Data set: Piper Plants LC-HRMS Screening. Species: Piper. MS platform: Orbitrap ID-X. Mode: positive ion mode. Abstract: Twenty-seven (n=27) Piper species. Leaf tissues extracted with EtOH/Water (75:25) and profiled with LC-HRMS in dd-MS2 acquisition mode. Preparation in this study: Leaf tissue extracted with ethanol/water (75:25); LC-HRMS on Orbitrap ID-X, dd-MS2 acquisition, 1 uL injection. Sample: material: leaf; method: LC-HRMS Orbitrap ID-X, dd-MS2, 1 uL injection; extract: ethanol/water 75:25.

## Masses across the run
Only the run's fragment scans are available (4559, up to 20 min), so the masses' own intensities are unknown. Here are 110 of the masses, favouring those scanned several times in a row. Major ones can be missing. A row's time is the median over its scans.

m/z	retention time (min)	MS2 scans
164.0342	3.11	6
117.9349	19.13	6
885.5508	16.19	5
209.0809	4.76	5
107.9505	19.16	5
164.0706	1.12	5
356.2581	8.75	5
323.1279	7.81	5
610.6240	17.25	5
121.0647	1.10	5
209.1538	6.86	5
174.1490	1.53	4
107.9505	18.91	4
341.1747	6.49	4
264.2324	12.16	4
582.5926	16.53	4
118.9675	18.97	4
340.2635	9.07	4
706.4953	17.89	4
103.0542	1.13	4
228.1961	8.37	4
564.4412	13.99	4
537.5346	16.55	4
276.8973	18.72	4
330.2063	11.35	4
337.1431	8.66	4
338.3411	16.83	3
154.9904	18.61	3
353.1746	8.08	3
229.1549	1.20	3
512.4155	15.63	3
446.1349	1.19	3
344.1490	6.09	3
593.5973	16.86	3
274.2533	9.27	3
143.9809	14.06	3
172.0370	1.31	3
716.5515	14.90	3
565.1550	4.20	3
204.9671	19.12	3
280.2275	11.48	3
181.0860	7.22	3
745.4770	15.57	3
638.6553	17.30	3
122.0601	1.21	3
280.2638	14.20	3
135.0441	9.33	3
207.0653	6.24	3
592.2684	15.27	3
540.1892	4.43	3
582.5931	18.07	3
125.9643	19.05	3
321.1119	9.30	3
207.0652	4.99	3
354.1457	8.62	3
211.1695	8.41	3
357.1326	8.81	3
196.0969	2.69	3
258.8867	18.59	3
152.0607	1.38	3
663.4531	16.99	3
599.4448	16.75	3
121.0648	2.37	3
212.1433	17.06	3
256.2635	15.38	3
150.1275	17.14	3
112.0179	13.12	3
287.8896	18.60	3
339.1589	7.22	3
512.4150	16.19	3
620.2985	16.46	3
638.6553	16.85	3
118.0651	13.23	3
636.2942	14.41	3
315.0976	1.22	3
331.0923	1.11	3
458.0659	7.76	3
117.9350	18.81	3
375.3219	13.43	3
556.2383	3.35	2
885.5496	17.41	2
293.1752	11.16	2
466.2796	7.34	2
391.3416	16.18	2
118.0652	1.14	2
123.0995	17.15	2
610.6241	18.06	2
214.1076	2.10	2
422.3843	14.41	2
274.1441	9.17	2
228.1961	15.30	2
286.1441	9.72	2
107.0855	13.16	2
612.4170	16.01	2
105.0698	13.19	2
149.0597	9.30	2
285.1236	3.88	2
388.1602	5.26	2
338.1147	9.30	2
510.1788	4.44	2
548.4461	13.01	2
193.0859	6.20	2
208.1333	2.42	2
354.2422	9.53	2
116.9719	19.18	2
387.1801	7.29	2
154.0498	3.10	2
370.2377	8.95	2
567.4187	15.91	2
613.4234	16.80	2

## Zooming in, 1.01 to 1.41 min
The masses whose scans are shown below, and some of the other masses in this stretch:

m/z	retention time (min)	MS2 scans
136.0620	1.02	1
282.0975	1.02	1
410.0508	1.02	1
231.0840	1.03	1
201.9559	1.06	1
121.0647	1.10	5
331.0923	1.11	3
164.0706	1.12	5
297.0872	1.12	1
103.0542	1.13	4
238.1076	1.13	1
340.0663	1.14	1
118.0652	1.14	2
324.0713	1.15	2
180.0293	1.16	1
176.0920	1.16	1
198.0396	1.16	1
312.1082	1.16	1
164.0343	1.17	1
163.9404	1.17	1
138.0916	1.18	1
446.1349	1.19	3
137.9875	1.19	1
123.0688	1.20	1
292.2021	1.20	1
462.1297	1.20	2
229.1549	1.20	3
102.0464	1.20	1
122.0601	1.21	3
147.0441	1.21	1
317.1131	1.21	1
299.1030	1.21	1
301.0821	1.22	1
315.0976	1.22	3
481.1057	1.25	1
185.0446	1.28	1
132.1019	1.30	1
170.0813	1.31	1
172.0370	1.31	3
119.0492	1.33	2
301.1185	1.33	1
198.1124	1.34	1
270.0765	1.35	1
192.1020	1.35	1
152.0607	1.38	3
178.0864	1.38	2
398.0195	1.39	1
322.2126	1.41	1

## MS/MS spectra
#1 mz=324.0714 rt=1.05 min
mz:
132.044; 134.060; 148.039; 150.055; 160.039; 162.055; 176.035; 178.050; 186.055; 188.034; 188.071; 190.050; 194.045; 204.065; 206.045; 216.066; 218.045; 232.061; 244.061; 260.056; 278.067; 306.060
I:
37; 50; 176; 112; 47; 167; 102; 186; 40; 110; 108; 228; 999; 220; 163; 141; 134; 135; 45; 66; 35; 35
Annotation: Likely formula C14H13NO8 ([M+H]+, ion C14H14NO8+).
Peak assignments:
- 134.060 C8H8NO+
- 148.039 C8H6NO2+
- 150.055 C8H8NO2+
- 160.039 C9H6NO2+
- 162.055 C9H8NO2+
- 176.035 C9H6NO3+
- 178.050 C9H8NO3+
- 186.055 C11H8NO2+
- 188.034 C10H6NO3+
- 188.071 C11H10NO2+
- 190.050 C10H8NO3+
- 194.045 C9H8NO4+
- 204.065 C11H10NO3+
- 206.045 C10H8NO4+
- 216.066 C12H10NO3+
- 218.045 C11H8NO4+
- 244.061 C13H10NO4+ (CH4O4 lost)
- 260.056 C13H10NO5+ (CH2O2 + H2O lost)

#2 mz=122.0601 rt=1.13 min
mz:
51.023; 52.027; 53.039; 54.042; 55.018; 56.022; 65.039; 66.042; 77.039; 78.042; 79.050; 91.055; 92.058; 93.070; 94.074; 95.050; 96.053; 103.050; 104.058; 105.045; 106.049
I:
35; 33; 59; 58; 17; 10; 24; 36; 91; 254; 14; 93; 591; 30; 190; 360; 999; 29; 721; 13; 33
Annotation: Ion formula probably C7H8NO+. Much of the strong signal is not assigned to this ion.

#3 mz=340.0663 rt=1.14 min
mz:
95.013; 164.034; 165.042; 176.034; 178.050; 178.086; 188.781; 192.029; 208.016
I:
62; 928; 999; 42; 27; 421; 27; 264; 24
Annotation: Ion formula probably C14H14NO9+.
Peak assignments:
- 95.013 C5H3O2+
- 164.034 C8H6NO3+
- 165.042 C8H7NO3+•
- 176.034 C9H6NO3+
- 178.086 C10H12NO2+
- 192.029 C9H6NO4+

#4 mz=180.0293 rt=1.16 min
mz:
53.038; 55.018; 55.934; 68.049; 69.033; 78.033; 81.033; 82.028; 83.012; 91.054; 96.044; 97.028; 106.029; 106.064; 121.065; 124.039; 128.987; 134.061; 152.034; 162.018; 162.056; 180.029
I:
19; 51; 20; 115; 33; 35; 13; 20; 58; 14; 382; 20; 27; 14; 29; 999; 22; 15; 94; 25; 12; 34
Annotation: Composition C8H6NO4+; not identified further.
Peak assignments:
- 55.018 C3H3O+
- 83.012 C4H3O2+ (C4H3NO2 lost)
- 96.044 C5H6NO+ (C3O3 lost)
- 124.039 C6H6NO2+ (C2O2 lost)
- 152.034 C7H6NO3+ (CO lost)
- 180.029 precursor

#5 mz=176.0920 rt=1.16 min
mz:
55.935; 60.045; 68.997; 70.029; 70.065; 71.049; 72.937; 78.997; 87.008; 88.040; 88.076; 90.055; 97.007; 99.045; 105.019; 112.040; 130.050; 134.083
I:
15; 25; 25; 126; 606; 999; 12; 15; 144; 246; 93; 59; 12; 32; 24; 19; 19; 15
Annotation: Composition C7H14NO4+; not identified further.
Peak assignments:
- 70.029 C3H4NO+
- 70.065 C4H8N+
- 71.049 C4H7O+
- 87.008 C3H3O3+ (C4H11NO lost)
- 88.040 C3H6NO2+ (C4H8O2 lost)
- 88.076 C4H10NO+ (C3H4O3 lost)
- 90.055 C3H8NO2+ (C4H6O2 lost)

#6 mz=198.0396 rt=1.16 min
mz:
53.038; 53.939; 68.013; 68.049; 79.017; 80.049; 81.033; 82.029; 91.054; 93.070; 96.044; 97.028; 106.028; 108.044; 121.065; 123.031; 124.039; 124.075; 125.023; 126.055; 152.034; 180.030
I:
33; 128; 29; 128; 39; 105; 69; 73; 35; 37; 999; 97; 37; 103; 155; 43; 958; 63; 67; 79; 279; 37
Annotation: Likely formula C8H7NO5 ([M+H]+, ion C8H8NO5+).
Peak assignments:
- 68.049 C4H6N+
- 80.049 C5H6N+
- 81.033 C5H5O+
- 82.029 C4H4NO+
- 96.044 C5H6NO+
- 97.028 C5H5O2+
- 108.044 C6H6NO+ (C2H2O4 lost)
- 124.039 C6H6NO2+ (C2H2O3 lost)
- 125.023 C6H5O3+ (C2H3NO2 lost)
- 126.055 C6H8NO2+ (C2O3 lost)
- 152.034 C7H6NO3+ (CH2O2 lost)

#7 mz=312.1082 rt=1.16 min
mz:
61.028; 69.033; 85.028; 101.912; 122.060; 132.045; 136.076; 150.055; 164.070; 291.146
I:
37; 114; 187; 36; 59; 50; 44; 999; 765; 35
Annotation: Likely formula C14H17NO7 ([M+H]+, ion C14H18NO7+).
Peak assignments:
- 69.033 C4H5O+
- 85.028 C4H5O2+
- 122.060 C7H8NO+
- 132.045 C8H6NO+
- 136.076 C8H10NO+
- 150.055 C8H8NO2+
- 164.070 C9H10NO2+

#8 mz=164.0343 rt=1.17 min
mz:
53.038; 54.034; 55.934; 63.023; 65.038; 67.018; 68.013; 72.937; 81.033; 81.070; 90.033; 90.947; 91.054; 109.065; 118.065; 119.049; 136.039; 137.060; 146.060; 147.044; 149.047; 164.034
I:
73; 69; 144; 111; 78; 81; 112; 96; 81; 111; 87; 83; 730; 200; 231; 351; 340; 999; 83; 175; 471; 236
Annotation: Ion formula probably C8H6NO3+. Another ion of the same compound would help confirm this.

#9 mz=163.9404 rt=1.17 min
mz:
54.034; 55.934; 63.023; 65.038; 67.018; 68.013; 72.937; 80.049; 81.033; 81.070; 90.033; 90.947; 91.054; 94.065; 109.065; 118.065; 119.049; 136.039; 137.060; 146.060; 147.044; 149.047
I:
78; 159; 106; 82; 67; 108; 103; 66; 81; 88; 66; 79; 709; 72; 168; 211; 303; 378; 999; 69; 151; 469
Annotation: Likely inorganic or metal-containing ion. This scan alone may not settle the call.

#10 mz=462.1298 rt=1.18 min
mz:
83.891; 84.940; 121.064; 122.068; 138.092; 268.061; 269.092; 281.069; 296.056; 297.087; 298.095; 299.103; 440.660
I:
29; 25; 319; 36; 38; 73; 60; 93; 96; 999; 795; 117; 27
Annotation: Ranked ion formulas (unconfirmed): C24H20N3O7+, score 0.62. The first would be C24H19N3O7 as [M+H]+. If C24H20N3O7+: assigned ions: 299.103 C16H15N2O4+, 297.087 C16H13N2O4+, 296.056 C16H10NO5+, 269.092 C15H13N2O3+, 268.061 C15H10NO4+, 121.064 C8H9O+. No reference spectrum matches.

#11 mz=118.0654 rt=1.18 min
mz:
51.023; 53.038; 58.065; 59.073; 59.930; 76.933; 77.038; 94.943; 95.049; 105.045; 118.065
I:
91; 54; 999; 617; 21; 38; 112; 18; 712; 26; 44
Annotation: Composition C8H8N+; not identified further.

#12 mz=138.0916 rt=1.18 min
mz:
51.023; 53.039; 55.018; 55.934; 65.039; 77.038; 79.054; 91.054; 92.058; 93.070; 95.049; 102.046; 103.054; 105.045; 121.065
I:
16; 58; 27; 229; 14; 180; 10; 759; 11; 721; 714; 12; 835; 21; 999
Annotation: Composition C8H12NO+; not identified further.
Peak assignments:
- 53.039 C4H5+ (C4H7NO lost)
- 77.038 C6H5+ (C2H7NO lost)
- 91.054 C7H7+ (CH5NO lost)
- 93.070 C7H9+ (CH3NO lost)
- 95.049 C6H7O+ (C2H5N lost)
- 103.054 C8H7+ (H2O + NH3 lost)
- 121.065 C8H9O+ (NH3 lost)

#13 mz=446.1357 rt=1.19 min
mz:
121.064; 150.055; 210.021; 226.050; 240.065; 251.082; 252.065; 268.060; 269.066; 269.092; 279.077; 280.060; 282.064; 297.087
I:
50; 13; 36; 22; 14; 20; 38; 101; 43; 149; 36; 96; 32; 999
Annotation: Ranked ion formulas (unconfirmed): C19H25N3NaO6S+, score 0.29. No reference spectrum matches.

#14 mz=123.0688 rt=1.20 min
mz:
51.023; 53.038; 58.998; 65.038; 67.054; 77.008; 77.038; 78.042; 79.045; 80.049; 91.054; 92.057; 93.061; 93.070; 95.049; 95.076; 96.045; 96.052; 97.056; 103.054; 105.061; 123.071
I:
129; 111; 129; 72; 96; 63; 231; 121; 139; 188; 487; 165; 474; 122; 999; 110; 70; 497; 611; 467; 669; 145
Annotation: Small ions: 96.045 C5H6NO+, 95.049 C6H7O+, 93.070 C7H9+, 91.054 C7H7+, 80.049 C5H6N+, 77.038 C6H5+, 67.054 C5H7+, 65.038 C5H5+, 53.038 C4H5+, 51.023 C4H3+. Commonly read as 91.054 (benzyl or tropylium), though other structures fit. Formula: undetermined. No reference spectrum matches.

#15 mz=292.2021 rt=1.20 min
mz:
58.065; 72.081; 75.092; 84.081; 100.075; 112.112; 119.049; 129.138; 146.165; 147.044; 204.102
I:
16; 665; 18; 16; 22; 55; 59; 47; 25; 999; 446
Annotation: Likely formula C16H25N3O2 ([M+H]+, ion C16H26N3O2+).
Peak assignments:
- 72.081 C4H10N+
- 112.112 C7H14N+
- 119.049 C8H7O+
- 129.138 C7H17N2+
- 147.044 C9H7O2+
- 204.102 C12H14NO2+ (C4H12N2 lost)
Candidates for C16H25N3O2 [M+H]+, with the chance of each:
- 0.19 NCCCCNCCCNC(=O)C=Cc1ccc(O)cc1 (in silico)
- 0.13 p-Coumaroyl spermidine, NCCCNCCCCNC(=O)C=Cc1ccc(O)cc1
- 0.68 none of these

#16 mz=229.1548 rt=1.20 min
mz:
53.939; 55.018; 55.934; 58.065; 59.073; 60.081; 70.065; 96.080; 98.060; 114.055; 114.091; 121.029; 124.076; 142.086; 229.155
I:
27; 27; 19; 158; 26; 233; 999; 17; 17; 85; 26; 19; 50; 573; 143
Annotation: Tentatively Tmap, CC(C(=O)N1CCCC1C(=O)[O-])[N+](C)(C)C (C11H21N2O3, [M]+). Class: Carboxylic acids and derivatives.
Peak assignments:
- 58.065 C3H8N+
- 60.081 C3H10N+
- 70.065 C4H8N+
- 114.055 C5H8NO2+
- 124.076 C7H10NO+
- 142.086 C7H12NO2+ (C4H9NO lost)
- 229.155 precursor
Candidates for C11H20N2O3 [M]+, with the chance of each:
- 0.69 Tmap, CC(C(=O)N1CCCC1C(=O)[O-])[N+](C)(C)C
- 0.31 none of these

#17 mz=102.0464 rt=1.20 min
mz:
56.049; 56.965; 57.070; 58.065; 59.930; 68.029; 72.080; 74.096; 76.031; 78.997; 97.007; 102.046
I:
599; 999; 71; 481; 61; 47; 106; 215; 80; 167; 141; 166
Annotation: Formula: undetermined. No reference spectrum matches.

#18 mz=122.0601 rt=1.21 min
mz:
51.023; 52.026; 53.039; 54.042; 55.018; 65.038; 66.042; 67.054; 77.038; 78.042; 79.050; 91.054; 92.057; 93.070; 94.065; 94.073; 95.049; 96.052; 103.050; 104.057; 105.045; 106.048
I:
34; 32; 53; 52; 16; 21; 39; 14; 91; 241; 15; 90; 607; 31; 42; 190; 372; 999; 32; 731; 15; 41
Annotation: Ion formula probably C7H8NO+. Much of the strong signal is not assigned to this ion.

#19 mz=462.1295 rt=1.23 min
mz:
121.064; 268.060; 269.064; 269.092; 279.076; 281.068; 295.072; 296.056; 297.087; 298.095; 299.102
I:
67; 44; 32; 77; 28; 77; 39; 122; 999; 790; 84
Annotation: Ranked ion formulas (unconfirmed): C24H20N3O7+, score 0.62. The first would be C24H19N3O7 as [M+H]+. If C24H20N3O7+: assigned ions: 299.102 C16H15N2O4+, 297.087 C16H13N2O4+, 296.056 C16H10NO5+, 269.092 C15H13N2O3+, 268.060 C15H10NO4+, 121.064 C8H9O+. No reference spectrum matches.

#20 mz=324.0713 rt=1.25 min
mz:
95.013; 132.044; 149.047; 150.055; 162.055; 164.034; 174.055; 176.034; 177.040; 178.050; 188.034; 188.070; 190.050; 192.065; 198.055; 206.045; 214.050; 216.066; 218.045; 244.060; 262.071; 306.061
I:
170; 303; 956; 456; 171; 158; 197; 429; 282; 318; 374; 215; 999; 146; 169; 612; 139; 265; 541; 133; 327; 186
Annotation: Likely formula C14H13NO8 ([M+H]+, ion C14H14NO8+).
Peak assignments:
- 95.013 C5H3O2+
- 132.044 C8H6NO+
- 149.047 C8H7NO2+•
- 150.055 C8H8NO2+
- 162.055 C9H8NO2+
- 164.034 C8H6NO3+
- 174.055 C10H8NO2+
- 176.034 C9H6NO3+
- 178.050 C9H8NO3+
- 188.034 C10H6NO3+
- 188.070 C11H10NO2+
- 190.050 C10H8NO3+
- 192.065 C10H10NO3+
- 198.055 C12H8NO2+
- 206.045 C10H8NO4+
- 214.050 C12H8NO3+
- 216.066 C12H10NO3+
- 218.045 C11H8NO4+
- 244.060 C13H10NO4+ (CH4O4 lost)
- 262.071 C13H12NO5+ (CH2O3 lost)
- 306.061 C14H12NO7+ (H2O lost)

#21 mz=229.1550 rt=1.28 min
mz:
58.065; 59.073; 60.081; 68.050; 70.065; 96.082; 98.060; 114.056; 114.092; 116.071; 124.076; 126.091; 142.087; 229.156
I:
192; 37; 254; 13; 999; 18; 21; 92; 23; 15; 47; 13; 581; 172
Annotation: Tentatively Tmap, CC(C(=O)N1CCCC1C(=O)[O-])[N+](C)(C)C (C11H21N2O3, [M]+).
Peak assignments:
- 58.065 C3H8N+
- 60.081 C3H10N+
- 70.065 C4H8N+
- 114.056 C5H8NO2+
- 229.156 precursor
Candidates for C11H20N2O3 [M]+, with the chance of each:
- 0.70 Tmap, CC(C(=O)N1CCCC1C(=O)[O-])[N+](C)(C)C
- 0.30 none of these

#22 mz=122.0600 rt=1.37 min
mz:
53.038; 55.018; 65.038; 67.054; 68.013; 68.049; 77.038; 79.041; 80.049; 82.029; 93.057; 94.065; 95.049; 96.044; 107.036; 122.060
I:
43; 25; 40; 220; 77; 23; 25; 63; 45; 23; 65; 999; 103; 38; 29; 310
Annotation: Composition C7H8NO+; not identified further.
Peak assignments:
- 53.038 C4H5+ (C3H3NO lost)
- 67.054 C5H7+ (C2HNO lost)
- 68.013 C3H2NO+ (C4H6 lost)
- 80.049 C5H6N+ (C2H2O lost)
- 94.065 C6H8N+ (CO lost)
- 95.049 C6H7O+ (HCN lost)
- 122.060 precursor

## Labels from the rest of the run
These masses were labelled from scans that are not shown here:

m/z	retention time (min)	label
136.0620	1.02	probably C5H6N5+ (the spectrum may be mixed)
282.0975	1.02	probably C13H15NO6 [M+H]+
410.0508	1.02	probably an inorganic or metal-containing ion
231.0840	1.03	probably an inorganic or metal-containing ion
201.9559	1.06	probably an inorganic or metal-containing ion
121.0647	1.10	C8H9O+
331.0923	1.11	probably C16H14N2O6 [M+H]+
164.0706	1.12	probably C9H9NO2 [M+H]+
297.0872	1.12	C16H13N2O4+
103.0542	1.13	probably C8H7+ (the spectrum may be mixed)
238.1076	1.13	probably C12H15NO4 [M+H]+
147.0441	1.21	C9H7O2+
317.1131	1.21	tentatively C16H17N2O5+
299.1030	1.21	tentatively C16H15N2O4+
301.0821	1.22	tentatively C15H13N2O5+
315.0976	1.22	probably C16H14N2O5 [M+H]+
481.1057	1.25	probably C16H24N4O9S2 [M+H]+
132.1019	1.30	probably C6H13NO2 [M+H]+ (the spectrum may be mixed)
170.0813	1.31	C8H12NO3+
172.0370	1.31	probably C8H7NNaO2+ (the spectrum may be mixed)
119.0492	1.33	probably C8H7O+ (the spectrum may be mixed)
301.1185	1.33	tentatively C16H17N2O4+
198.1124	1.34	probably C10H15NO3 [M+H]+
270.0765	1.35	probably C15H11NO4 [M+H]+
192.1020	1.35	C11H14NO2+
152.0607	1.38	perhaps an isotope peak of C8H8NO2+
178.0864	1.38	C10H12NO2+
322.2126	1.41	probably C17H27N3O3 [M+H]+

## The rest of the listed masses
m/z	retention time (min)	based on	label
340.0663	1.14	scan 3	tentatively C14H14NO9+
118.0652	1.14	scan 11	probably C8H8N+
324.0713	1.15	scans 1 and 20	probably C14H13NO8 [M+H]+
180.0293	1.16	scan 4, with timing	probably [M+H-H2O]+ of the molecule that gives 198.0396 (C8H7NO5)
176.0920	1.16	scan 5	C7H14NO4+
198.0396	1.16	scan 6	probably C8H7NO5 [M+H]+
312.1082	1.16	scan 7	probably C14H17NO7 [M+H]+
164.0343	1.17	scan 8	tentatively C8H6NO3+
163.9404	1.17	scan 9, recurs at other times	probably an inorganic or metal-containing ion (perhaps background, or a peak's tail)
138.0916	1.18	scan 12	C8H12NO+
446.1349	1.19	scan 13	not assigned
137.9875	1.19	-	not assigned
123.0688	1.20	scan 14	not assigned
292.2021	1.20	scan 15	probably C16H25N3O2 [M+H]+
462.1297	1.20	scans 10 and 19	not assigned
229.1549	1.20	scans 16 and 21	tentatively Tmap, C11H21N2O3 [M]+
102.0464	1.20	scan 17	not assigned
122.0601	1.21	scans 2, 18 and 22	tentatively C7H8NO+ (the spectrum may be mixed)
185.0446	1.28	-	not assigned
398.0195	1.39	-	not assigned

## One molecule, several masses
- At 1.16 min, 2 masses probably come from one molecule, C8H7NO5: 198.0396 [M+H]+ and 180.0293 [M+H-H2O]+.